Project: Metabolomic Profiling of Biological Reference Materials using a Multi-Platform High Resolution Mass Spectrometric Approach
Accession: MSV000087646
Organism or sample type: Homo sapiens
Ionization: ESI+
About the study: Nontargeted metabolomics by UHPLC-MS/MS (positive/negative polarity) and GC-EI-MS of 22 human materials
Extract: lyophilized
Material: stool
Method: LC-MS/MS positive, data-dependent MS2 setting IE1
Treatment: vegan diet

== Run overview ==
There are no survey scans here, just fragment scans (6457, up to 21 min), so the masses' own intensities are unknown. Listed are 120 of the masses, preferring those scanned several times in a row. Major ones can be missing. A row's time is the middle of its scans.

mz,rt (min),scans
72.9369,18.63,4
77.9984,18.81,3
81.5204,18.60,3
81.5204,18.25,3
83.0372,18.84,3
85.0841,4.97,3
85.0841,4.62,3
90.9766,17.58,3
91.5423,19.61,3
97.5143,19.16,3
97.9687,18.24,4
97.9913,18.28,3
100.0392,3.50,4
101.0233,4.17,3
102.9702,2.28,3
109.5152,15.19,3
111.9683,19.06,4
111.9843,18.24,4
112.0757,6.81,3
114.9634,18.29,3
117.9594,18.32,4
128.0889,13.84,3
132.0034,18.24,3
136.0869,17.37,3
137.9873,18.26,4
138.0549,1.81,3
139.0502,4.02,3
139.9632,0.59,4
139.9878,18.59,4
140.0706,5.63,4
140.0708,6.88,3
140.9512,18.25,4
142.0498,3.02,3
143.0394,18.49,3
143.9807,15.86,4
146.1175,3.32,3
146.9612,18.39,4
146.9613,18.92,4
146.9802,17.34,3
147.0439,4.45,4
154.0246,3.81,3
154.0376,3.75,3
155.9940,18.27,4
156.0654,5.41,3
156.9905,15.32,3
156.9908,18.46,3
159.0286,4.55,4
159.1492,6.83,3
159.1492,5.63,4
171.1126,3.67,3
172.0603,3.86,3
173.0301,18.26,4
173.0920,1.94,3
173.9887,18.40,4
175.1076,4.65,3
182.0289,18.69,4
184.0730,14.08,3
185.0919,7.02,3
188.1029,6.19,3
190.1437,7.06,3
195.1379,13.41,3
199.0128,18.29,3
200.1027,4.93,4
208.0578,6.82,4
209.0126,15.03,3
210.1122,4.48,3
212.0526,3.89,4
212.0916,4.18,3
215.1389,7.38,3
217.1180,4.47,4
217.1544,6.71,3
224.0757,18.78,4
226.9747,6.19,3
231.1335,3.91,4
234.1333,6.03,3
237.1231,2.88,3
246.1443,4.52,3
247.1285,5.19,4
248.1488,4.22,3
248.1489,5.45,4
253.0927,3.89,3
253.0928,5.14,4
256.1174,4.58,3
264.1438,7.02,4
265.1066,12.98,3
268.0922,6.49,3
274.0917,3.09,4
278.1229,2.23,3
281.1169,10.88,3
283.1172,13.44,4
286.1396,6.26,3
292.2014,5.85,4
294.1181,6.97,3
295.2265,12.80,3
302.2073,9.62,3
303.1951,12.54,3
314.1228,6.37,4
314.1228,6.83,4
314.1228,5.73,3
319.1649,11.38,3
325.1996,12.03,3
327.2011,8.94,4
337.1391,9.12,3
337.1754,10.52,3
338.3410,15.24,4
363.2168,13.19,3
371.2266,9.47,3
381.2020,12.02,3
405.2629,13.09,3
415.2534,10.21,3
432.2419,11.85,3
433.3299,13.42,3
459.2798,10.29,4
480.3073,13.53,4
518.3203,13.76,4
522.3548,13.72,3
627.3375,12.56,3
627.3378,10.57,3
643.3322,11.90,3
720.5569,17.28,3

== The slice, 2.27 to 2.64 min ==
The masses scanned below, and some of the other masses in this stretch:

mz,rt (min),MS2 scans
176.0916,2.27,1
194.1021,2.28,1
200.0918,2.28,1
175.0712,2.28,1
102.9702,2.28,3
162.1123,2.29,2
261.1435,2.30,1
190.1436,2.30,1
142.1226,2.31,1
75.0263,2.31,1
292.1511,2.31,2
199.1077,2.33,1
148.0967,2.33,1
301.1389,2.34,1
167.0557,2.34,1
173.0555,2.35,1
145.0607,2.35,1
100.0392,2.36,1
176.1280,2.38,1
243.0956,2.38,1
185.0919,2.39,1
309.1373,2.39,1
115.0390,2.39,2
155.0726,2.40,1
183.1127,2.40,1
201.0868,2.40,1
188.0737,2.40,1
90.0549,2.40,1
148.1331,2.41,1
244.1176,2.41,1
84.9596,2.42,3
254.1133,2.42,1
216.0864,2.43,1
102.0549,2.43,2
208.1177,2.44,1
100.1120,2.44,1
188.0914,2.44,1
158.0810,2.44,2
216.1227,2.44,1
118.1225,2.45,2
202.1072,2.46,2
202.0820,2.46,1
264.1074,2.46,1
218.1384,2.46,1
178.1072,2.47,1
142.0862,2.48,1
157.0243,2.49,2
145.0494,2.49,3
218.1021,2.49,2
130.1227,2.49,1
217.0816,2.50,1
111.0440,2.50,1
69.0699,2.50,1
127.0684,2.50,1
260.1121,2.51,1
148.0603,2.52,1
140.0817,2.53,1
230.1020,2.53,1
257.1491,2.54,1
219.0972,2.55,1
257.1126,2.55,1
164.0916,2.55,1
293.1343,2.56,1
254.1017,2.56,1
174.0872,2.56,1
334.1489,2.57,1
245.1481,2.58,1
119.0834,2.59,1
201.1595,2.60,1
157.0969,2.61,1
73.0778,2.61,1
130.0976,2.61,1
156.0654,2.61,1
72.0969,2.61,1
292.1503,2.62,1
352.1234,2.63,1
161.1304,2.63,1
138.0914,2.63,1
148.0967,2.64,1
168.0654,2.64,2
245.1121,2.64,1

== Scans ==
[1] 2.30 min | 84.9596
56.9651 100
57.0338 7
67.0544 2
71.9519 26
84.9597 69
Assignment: Mass differences fit CO to 56.9651. No confident formula. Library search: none.

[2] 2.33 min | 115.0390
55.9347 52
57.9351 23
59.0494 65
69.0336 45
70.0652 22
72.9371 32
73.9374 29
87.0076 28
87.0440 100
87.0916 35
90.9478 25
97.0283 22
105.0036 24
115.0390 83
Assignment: Mass differences fit H2O to 97.0283, CO to 87.0440, C2H4 to 87.0076, CH2O2 to 69.0336. Small ions: 97.0283 C5H5O2+, 87.0440 C4H7O2+, 87.0076 C3H3O3+, 69.0336 C4H5O+, 59.0494 C3H7O+. No confident formula. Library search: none.

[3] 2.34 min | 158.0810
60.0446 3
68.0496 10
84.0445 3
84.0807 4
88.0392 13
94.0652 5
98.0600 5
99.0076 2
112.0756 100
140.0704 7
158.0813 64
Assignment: Composition C7H12NO3+; not identified further. Estimated probability 1.00.
Peaks: 68.0496 C4H6N+ | 88.0392 C3H6NO2+ | 94.0652 C6H8N+ | 98.0600 C5H8NO+ | 112.0756 C6H10NO+ | 140.0704 C7H10NO2+ | 158.0813 C7H12NO3+ (precursor)

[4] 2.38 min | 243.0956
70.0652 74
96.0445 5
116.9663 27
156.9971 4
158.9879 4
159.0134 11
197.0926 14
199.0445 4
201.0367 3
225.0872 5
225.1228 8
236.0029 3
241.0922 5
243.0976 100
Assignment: C10H15N2O5+; most likely C10H14N2O5 as [M+H]+. No structure assigned. Estimated probability 0.71.
Peaks: 70.0652 C4H8N+ | 96.0445 C5H6NO+ | 197.0926 C9H13N2O3+ | 225.0872 C10H13N2O4+

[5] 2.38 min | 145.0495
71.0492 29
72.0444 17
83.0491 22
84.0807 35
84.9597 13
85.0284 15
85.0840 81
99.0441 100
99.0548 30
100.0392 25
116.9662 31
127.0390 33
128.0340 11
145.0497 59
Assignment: Mass differences fit H2O to 127.0390, CH2O2 to 99.0441, C2H4O2 to 85.0284, C2H2O3 to 71.0492. Small ions: 127.0390 C6H7O3+, 100.0392 C4H6NO2+, 99.0548 C4H7N2O+, 99.0441 C5H7O2+, 85.0284 C4H5O2+, 83.0491 C5H7O+, 72.0444 C3H6NO+, 71.0492 C4H7O+. No confident formula. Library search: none.

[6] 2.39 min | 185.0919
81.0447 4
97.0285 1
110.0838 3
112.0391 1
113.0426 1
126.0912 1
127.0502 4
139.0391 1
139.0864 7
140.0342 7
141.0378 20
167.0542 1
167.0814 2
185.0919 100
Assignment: C8H13N2O3+; most likely C8H12N2O3 as [M+H]+. No structure assigned. Estimated probability 0.76.
Peaks: 81.0447 C4H5N2+ | 112.0391 C5H6NO2+ | 127.0502 C5H7N2O2+ | 139.0864 C7H11N2O+ | 140.0342 C6H6NO3+ | 167.0814 C8H11N2O2+ | 185.0919 C8H13N2O3+ (precursor)
Chance of each structure for C8H12N2O3 [M+H]+: 3-(3-ethylimidazol-4-yl)-2-hydroxypropanoic acid, CCn1cncc1CC(O)C(=O)O: 41% | 3-(1-ethylimidazol-4-yl)-2-hydroxypropanoic acid, CCn1cnc(CC(O)C(=O)O)c1: 3% | something else: 56%

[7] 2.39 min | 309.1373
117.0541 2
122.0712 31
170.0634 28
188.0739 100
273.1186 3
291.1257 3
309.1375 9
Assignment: [M]+ of C14H21N4O2S, probably Cc1ncc(C[n+]2c(CCO)sc(CCO)c2C)c(N)n1. Estimated probability 0.75.
Peaks: 122.0712 C6H8N3+ (*Cc1cnc(C)nc1N) | 170.0634 C8H12NOS+ | 188.0739 C8H14NO2S+ | 309.1375 C14H21N4O2S+ (precursor)
Chance of each structure for C14H21N4O2S [M]+: Cc1ncc(C[n+]2c(CCO)sc(CCO)c2C)c(N)n1: 75% | something else: 25%

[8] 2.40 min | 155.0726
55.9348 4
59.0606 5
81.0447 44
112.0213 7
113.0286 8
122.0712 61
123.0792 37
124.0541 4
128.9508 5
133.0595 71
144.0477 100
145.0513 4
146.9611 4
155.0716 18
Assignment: No confident formula. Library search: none.

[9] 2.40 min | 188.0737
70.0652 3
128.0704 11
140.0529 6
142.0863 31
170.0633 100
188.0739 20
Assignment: Composition C8H14NO2S+; not identified further. Estimated probability 1.00.
Peaks: 128.0704 C6H10NO2+ | 140.0529 C7H10NS+ | 142.0863 C7H12NO2+ | 170.0633 C8H12NOS+ | 188.0739 C8H14NO2S+ (precursor)

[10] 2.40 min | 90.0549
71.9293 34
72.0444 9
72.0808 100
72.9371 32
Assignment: Tentative composition C3H8NO2+. Much of the strong signal is not assigned to this ion.

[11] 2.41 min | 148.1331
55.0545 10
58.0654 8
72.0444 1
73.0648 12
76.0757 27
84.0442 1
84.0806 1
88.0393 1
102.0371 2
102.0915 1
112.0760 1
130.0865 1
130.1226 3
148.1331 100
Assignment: C7H18NO2+; most likely C7H17NO2 as [M+H]+. No structure assigned. Estimated probability 0.99.
Peaks: 55.0545 C4H7+ | 58.0654 C3H8N+ | 73.0648 C4H9O+ | 76.0757 C3H10NO+ | 84.0806 C5H10N+ | 130.1226 C7H16NO+ | 148.1331 C7H18NO2+ (precursor)
Chance of each structure for C7H17NO2 [M+H]+: 4-(3-hydroxypropylamino)butan-1-ol, OCCCCNCCCO: 32% | 3-(3-hydroxypropylamino)butan-1-ol, CC(CCO)NCCCO: 3% | something else: 65%

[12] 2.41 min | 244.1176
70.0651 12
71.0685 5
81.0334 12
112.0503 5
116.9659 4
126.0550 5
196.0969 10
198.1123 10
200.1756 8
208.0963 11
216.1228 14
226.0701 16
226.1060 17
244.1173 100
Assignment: Tentative composition C11H18NO5+. This ion alone may not settle the call. Estimated probability 0.76.
Peaks: 70.0651 C4H8N+ | 81.0334 C5H5O+ | 126.0550 C6H8NO2+ | 196.0969 C10H14NO3+ | 198.1123 C10H16NO3+ | 208.0963 C11H14NO3+ | 216.1228 C10H18NO4+ | 244.1173 C11H18NO5+ (precursor)

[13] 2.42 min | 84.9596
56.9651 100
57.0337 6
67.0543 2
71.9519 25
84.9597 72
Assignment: Mass differences fit CO to 56.9651. No confident formula. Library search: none.

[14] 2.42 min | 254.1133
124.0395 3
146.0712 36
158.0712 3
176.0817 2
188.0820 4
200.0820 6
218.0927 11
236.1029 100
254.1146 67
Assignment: C11H16N3O4+; most likely C11H15N3O4 as [M+H]+. No structure assigned. Estimated probability 0.90.
Peaks: 146.0712 C8H8N3+ | 188.0820 C10H10N3O+ | 200.0820 C11H10N3O+ | 218.0927 C11H12N3O2+ | 236.1029 C11H14N3O3+ | 254.1146 C11H16N3O4+ (precursor)
Chance of each structure for C11H15N3O4 [M+H]+: 6-(pyridin-2-yldiazenyl)hex-5-ene-1,2,3,4-tetrol, OCC(O)C(O)C(O)C=CN=Nc1ccccn1: 16% | OCC(O)C(O)C(O)c1cnc(-c2ccc[nH]2)[nH]1 (in silico): 3% | something else: 81%

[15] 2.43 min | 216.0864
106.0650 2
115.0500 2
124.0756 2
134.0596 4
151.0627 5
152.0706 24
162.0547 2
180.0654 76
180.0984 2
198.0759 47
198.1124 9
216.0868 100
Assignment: C9H14NO5+; most likely C9H13NO5 as [M+H]+. No structure assigned. Estimated probability 0.88.
Peaks: 134.0596 C8H8NO+ | 152.0706 C8H10NO2+ | 180.0654 C9H10NO3+ | 198.0759 C9H12NO4+ | 216.0868 C9H14NO5+ (precursor)
Chance of each structure for C9H13NO5 [M+H]+: 2,4,5,6-tetrakis(hydroxymethyl)pyridin-3-ol, OCc1nc(CO)c(CO)c(CO)c1O: 13% | OCc1cnc(CO)c(O)c1C(O)CO (in silico): 9% | Cc1ncc(CO)c(C(O)C(O)O)c1O (in silico): 5% | something else: 73%

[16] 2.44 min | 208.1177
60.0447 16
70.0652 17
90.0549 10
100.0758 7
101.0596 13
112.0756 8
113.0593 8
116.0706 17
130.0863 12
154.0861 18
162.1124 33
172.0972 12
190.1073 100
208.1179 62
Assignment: C8H18NO5+; most likely C8H17NO5 as [M+H]+. No structure assigned. Estimated probability 0.95.
Peaks: 60.0447 C2H6NO+ | 70.0652 C4H8N+ | 90.0549 C3H8NO2+ | 100.0758 C5H10NO+ | 101.0596 C5H9O2+ | 112.0756 C6H10NO+ | 113.0593 C6H9O2+ | 116.0706 C5H10NO2+ | 130.0863 C6H12NO2+ | 154.0861 C8H12NO2+ | 162.1124 C7H16NO3+ | 172.0972 C8H14NO3+ | 190.1073 C8H16NO4+ | 208.1179 C8H18NO5+ (precursor)

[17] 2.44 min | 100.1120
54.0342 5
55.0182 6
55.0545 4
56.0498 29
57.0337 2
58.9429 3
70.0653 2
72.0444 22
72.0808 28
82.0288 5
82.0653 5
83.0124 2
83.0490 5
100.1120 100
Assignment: C6H14N+; most likely C6H13N as [M+H]+. No structure assigned. Estimated probability 0.87.
Peaks: 55.0545 C4H7+ | 56.0498 C3H6N+ | 70.0653 C4H8N+ | 72.0808 C4H10N+ | 100.1120 C6H14N+ (precursor)

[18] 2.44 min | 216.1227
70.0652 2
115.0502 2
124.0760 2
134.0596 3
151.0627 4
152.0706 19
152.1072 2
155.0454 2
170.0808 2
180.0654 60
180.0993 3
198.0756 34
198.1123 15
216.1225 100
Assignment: Composition C10H18NO4+; not identified further. This scan alone may not settle the call.

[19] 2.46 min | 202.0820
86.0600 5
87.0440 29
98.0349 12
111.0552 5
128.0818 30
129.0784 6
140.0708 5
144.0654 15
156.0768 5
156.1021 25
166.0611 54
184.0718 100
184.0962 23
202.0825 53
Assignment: Mass differences fit H2O to 184.0718, 2 H2O to 166.0611, C2H2O3 to 128.0818. Small ions: 156.0768 C6H10N3O2+, 144.0654 C6H10NO3+, 128.0818 C5H10N3O+, 98.0349 C3H4N3O+, 87.0440 C4H7O2+, 86.0600 C4H8NO+. No confident formula. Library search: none.

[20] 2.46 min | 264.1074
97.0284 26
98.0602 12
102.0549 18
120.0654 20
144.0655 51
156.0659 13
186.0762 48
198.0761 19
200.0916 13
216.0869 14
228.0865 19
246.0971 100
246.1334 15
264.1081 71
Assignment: Composition C10H18NO7+; not identified further. Estimated probability 0.98.
Peaks: 97.0284 C5H5O2+ | 98.0602 C5H8NO+ | 102.0549 C4H8NO2+ | 120.0654 C4H10NO3+ | 144.0655 C6H10NO3+ | 156.0659 C7H10NO3+ | 186.0762 C8H12NO4+ | 198.0761 C9H12NO4+ | 200.0916 C9H14NO4+ | 216.0869 C9H14NO5+ | 228.0865 C10H14NO5+ | 246.0971 C10H16NO6+ | 264.1081 C10H18NO7+ (precursor)

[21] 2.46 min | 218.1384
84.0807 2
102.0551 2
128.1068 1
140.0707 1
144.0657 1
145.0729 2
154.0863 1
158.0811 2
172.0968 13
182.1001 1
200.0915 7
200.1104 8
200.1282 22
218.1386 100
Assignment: Composition C10H20NO4+; not identified further. Estimated probability 1.00.
Peaks: 84.0807 C5H10N+ | 102.0551 C4H8NO2+ | 128.1068 C7H14NO+ | 140.0707 C7H10NO2+ | 144.0657 C6H10NO3+ | 154.0863 C8H12NO2+ | 158.0811 C7H12NO3+ | 172.0968 C8H14NO3+ | 200.1282 C10H18NO3+ | 218.1386 C10H20NO4+ (precursor)

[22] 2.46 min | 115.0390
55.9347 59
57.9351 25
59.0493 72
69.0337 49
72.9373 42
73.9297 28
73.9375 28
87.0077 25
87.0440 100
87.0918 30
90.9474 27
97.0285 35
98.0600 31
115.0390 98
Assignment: Mass differences fit H2O to 97.0285, CO to 87.0440, C2H4 to 87.0077, CH2O2 to 69.0337. Small ions: 97.0285 C5H5O2+, 87.0440 C4H7O2+, 87.0077 C3H3O3+, 69.0337 C4H5O+, 59.0493 C3H7O+. No confident formula. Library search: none.

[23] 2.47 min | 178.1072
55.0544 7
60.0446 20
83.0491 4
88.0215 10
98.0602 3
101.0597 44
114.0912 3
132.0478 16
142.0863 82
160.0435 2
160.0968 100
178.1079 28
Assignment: C7H16NO4+; most likely C7H15NO4 as [M+H]+. No structure assigned. Estimated probability 0.94.
Peaks: 55.0544 C4H7+ | 60.0446 C2H6NO+ | 83.0491 C5H7O+ | 101.0597 C5H9O2+ | 142.0863 C7H12NO2+ | 160.0968 C7H14NO3+ | 178.1079 C7H16NO4+ (precursor)

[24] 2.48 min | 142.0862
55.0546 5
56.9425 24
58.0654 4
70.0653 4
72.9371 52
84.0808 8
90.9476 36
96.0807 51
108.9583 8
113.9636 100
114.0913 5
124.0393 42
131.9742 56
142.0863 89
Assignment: Tentative composition C7H12NO2+. Much of the strong signal is not assigned to this ion.

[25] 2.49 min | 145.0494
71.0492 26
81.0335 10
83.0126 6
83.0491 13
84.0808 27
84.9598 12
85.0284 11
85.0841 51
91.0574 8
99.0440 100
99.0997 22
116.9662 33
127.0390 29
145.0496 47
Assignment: Mass differences fit H2O to 127.0390, CH2O2 to 99.0440, C2H4O2 to 85.0284, C2H2O3 to 71.0492. Small ions: 127.0390 C6H7O3+, 99.0440 C5H7O2+, 85.0284 C4H5O2+, 83.0491 C5H7O+, 83.0126 C4H3O2+, 81.0335 C5H5O+, 71.0492 C4H7O+. No confident formula. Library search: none.

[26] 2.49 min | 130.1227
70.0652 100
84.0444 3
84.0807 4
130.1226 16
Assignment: C7H16NO+; most likely C7H15NO as [M+H]+. No structure assigned. Estimated probability 0.88.
Peaks: 70.0652 C4H8N+ | 130.1226 C7H16NO+ (precursor)

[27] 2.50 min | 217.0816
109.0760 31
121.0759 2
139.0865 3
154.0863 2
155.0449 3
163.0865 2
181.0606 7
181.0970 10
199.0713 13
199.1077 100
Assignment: Tentative composition C8H13N2O5+.

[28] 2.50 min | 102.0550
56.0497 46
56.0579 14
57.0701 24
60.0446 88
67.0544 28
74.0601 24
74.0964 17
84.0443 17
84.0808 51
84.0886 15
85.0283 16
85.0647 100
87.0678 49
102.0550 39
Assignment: Composition C4H8NO2+; not identified further. Possibly formed in the source.

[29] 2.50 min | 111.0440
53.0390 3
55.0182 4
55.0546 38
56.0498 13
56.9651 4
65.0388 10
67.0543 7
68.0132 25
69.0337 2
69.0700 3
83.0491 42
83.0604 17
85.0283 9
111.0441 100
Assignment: Composition C6H7O2+; not identified further. Estimated probability 1.00.
Peaks: 53.0390 C4H5+ | 55.0182 C3H3O+ | 55.0546 C4H7+ | 65.0388 C5H5+ | 67.0543 C5H7+ | 69.0337 C4H5O+ | 83.0491 C5H7O+ | 85.0283 C4H5O2+ | 111.0441 C6H7O2+ (precursor)
Chance of each structure for C6H6O2 [M+H]+: Resorcinol, Oc1cccc(O)c1: 21% | Hydroquinone, Oc1ccc(O)cc1: 5% | something else: 74%

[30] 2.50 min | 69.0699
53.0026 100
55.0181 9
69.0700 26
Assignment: Composition C5H9+; not identified further. This ion alone may not settle the call.

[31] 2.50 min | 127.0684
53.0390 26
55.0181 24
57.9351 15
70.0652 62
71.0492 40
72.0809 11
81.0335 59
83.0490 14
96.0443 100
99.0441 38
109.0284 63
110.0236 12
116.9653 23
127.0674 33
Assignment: No confident formula. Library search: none.

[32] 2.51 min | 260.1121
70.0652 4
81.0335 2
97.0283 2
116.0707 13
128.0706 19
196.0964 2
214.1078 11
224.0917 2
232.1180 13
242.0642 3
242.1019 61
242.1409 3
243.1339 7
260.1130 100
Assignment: Composition C11H18NO6+; not identified further. Estimated probability 1.00.
Peaks: 70.0652 C4H8N+ | 116.0707 C5H10NO2+ | 128.0706 C6H10NO2+ | 214.1078 C10H16NO4+ | 232.1180 C10H18NO5+ | 242.1019 C11H16NO5+ | 260.1130 C11H18NO6+ (precursor)

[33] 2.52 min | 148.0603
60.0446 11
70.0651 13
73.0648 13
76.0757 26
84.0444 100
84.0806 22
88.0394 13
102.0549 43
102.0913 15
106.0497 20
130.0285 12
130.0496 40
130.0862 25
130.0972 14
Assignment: Composition C5H10NO4+; not identified further. Possibly formed in the source. Estimated probability 1.00.
Peaks: 60.0446 C2H6NO+ | 70.0651 C4H8N+ | 73.0648 C4H9O+ | 76.0757 C3H10NO+ | 84.0444 C4H6NO+ | 88.0394 C3H6NO2+ | 102.0549 C4H8NO2+ | 106.0497 C3H8NO3+ | 130.0496 C5H8NO3+

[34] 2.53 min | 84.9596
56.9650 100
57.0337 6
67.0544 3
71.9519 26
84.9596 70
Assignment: Mass differences fit CO to 56.9650. No confident formula. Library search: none.

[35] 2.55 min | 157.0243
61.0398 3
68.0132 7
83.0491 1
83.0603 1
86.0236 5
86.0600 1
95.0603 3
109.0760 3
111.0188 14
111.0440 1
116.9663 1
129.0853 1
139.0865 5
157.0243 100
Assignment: C5H5N2O4+; most likely C5H4N2O4 as [M+H]+. No structure assigned. Estimated probability 0.99.
Peaks: 68.0132 C3H2NO+ | 86.0236 C3H4NO2+ | 111.0188 C4H3N2O2+ | 157.0243 C5H5N2O4+ (precursor)
Chance of each structure for C5H4N2O4 [M+H]+: Orotic acid, O=C(O)c1cc(O)nc(O)n1: 36% | 5-hydroxy-6-oxo-1H-pyrimidine-2-carboxylic acid, O=C(O)c1ncc(O)c(=O)[nH]1: 7% | 4,6-dioxo-1H-pyrimidine-2-carboxylic acid, O=C1CC(=O)NC(C(=O)O)=N1 (in silico): 3% | something else: 54%

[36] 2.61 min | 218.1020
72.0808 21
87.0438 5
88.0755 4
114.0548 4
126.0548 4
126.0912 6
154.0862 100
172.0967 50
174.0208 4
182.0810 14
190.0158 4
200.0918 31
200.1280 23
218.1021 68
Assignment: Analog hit: a known compound | CCNC(CCC(=O)O)C(=O)O | [M+H]+ | delta +42.0106 | +C2H2O. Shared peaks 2, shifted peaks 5. That gives C9H15NO5 ([M+H]+). The formula is firmer than the structure.
Peaks: 126.0548 C6H8NO2+ | 126.0912 C7H12NO+ | 154.0862 C8H12NO2+ | 172.0967 C8H14NO3+ | 200.0918 C9H14NO4+ | 218.1021 C9H16NO5+ (precursor)

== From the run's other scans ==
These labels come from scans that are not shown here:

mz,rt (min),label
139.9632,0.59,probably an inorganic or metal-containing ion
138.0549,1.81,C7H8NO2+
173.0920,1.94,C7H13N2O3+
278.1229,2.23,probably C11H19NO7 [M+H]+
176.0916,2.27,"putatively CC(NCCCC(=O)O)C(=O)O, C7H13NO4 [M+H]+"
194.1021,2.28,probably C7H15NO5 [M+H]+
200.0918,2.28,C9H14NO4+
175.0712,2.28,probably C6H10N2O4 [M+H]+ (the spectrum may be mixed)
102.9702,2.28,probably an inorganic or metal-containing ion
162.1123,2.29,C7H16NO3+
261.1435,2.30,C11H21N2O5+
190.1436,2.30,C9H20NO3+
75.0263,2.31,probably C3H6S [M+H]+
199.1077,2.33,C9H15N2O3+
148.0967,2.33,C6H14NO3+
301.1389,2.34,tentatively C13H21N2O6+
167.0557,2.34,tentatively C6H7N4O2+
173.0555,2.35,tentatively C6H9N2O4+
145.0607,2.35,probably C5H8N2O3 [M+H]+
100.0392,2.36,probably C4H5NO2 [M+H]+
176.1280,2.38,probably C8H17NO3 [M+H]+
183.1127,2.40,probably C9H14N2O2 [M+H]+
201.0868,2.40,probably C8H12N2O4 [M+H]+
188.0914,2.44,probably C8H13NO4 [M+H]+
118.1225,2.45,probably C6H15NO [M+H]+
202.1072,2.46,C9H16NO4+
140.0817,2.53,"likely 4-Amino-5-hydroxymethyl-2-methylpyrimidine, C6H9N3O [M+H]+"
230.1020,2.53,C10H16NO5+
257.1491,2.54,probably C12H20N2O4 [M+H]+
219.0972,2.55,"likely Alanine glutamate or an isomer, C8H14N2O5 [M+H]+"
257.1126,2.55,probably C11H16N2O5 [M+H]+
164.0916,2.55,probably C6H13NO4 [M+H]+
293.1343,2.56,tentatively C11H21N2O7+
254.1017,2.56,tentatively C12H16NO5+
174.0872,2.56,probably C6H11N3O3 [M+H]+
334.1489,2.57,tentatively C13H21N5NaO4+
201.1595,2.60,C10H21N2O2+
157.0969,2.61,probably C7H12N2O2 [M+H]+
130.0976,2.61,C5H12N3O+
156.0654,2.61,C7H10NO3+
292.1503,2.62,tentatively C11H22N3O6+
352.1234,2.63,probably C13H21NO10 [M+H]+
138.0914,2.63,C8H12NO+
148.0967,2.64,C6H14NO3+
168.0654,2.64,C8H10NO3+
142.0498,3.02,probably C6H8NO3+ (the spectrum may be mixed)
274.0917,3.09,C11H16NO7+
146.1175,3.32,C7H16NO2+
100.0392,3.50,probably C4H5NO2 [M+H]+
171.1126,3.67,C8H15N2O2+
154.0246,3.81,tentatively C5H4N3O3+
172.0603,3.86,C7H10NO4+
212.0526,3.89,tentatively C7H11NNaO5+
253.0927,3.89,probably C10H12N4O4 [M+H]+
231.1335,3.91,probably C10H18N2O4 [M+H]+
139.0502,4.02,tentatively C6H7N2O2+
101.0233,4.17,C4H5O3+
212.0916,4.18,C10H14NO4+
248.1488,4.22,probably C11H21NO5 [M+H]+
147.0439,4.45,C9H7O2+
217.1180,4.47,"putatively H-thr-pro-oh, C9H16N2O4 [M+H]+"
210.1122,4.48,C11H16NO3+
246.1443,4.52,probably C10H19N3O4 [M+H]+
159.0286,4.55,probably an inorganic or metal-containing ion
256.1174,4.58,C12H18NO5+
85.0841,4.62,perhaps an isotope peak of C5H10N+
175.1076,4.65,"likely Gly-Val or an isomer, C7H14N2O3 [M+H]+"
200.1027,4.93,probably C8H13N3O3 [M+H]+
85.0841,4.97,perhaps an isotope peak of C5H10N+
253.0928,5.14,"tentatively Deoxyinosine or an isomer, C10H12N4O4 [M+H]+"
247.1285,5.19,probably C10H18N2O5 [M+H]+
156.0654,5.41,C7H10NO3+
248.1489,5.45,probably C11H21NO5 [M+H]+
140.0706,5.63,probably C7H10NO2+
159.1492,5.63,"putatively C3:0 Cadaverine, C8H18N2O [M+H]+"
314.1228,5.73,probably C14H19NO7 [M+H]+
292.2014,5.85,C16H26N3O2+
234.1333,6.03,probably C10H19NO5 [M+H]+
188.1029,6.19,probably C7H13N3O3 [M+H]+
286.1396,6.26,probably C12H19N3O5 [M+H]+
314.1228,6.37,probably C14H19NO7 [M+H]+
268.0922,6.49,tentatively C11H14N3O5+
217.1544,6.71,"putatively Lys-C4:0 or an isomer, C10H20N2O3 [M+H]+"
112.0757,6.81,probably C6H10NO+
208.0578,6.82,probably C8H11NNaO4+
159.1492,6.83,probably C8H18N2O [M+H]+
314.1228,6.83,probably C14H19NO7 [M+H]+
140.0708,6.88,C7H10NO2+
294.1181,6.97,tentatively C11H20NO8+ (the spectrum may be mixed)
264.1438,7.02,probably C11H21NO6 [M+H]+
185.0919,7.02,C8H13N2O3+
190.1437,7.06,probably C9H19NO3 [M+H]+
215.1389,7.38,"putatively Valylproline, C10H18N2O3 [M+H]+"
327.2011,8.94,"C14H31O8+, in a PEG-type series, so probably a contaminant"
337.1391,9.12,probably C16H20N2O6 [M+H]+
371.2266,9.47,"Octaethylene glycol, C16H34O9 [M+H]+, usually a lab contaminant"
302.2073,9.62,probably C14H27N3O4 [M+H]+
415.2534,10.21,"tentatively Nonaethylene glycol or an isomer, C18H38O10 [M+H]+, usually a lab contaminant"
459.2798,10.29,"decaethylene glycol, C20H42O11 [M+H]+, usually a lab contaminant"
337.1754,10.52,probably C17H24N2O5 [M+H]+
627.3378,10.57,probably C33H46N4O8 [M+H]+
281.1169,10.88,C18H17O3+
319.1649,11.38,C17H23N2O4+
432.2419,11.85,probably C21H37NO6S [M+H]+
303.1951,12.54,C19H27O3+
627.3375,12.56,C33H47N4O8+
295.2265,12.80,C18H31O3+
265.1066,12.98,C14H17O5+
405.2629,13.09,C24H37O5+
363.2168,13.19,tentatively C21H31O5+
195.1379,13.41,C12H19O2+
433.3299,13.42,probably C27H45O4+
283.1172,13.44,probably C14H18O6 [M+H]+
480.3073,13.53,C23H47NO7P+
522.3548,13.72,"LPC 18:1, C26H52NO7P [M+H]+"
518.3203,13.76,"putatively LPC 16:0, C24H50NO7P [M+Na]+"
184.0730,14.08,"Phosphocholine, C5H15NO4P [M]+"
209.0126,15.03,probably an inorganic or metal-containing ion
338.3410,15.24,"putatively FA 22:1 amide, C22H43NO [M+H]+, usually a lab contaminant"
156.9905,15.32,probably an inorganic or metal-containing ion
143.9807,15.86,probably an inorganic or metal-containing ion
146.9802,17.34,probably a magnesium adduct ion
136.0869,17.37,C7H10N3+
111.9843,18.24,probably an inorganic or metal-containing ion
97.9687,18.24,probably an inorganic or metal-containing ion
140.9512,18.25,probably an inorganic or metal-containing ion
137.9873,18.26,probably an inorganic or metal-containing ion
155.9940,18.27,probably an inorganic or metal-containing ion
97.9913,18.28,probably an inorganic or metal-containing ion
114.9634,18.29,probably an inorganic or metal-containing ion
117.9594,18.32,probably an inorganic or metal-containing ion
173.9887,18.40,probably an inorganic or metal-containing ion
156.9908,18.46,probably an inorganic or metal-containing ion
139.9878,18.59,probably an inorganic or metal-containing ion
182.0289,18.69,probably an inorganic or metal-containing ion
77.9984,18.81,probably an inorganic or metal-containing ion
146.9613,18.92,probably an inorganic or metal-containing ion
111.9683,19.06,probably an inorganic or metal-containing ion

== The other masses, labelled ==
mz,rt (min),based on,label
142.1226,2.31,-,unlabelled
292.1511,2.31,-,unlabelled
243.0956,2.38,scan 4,probably C10H14N2O5 [M+H]+
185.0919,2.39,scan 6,probably C8H12N2O3 [M+H]+
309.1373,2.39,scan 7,"likely Cc1ncc(C[n+]2c(CCO)sc(CCO)c2C)c(N)n1, C14H21N4O2S [M]+"
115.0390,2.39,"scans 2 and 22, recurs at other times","unlabelled (perhaps background, or a peak's tail)"
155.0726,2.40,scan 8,unlabelled
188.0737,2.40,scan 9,C8H14NO2S+
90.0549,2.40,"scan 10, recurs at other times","tentatively C3H8NO2+ (the spectrum may be mixed) (perhaps background, or a peak's tail)"
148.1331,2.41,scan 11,probably C7H17NO2 [M+H]+
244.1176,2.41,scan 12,tentatively C11H18NO5+
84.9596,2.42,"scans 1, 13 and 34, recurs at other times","unlabelled (perhaps background, or a peak's tail)"
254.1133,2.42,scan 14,probably C11H15N3O4 [M+H]+
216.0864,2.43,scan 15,probably C9H13NO5 [M+H]+
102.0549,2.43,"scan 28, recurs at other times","probably C4H8NO2+ (perhaps background, or a peak's tail)"
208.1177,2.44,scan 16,probably C8H17NO5 [M+H]+
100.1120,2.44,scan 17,probably C6H13N [M+H]+
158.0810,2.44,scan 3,C7H12NO3+
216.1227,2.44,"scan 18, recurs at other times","probably C10H18NO4+ (perhaps background, or a peak's tail)"
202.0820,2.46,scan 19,unlabelled
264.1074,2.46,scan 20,C10H18NO7+
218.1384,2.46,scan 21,C10H20NO4+
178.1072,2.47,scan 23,probably C7H15NO4 [M+H]+
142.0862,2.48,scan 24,tentatively C7H12NO2+ (the spectrum may be mixed)
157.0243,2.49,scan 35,probably C5H4N2O4 [M+H]+
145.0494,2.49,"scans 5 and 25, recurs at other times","unlabelled (perhaps background, or a peak's tail)"
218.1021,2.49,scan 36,probably C9H15NO5 [M+H]+
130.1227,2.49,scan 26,probably C7H15NO [M+H]+
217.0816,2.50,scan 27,tentatively C8H13N2O5+
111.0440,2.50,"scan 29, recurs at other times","C6H7O2+ (perhaps background, or a peak's tail)"
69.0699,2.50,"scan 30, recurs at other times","probably C5H9+ (perhaps background, or a peak's tail)"
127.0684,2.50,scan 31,unlabelled
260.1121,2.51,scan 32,C11H18NO6+
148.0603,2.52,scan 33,C5H10NO4+
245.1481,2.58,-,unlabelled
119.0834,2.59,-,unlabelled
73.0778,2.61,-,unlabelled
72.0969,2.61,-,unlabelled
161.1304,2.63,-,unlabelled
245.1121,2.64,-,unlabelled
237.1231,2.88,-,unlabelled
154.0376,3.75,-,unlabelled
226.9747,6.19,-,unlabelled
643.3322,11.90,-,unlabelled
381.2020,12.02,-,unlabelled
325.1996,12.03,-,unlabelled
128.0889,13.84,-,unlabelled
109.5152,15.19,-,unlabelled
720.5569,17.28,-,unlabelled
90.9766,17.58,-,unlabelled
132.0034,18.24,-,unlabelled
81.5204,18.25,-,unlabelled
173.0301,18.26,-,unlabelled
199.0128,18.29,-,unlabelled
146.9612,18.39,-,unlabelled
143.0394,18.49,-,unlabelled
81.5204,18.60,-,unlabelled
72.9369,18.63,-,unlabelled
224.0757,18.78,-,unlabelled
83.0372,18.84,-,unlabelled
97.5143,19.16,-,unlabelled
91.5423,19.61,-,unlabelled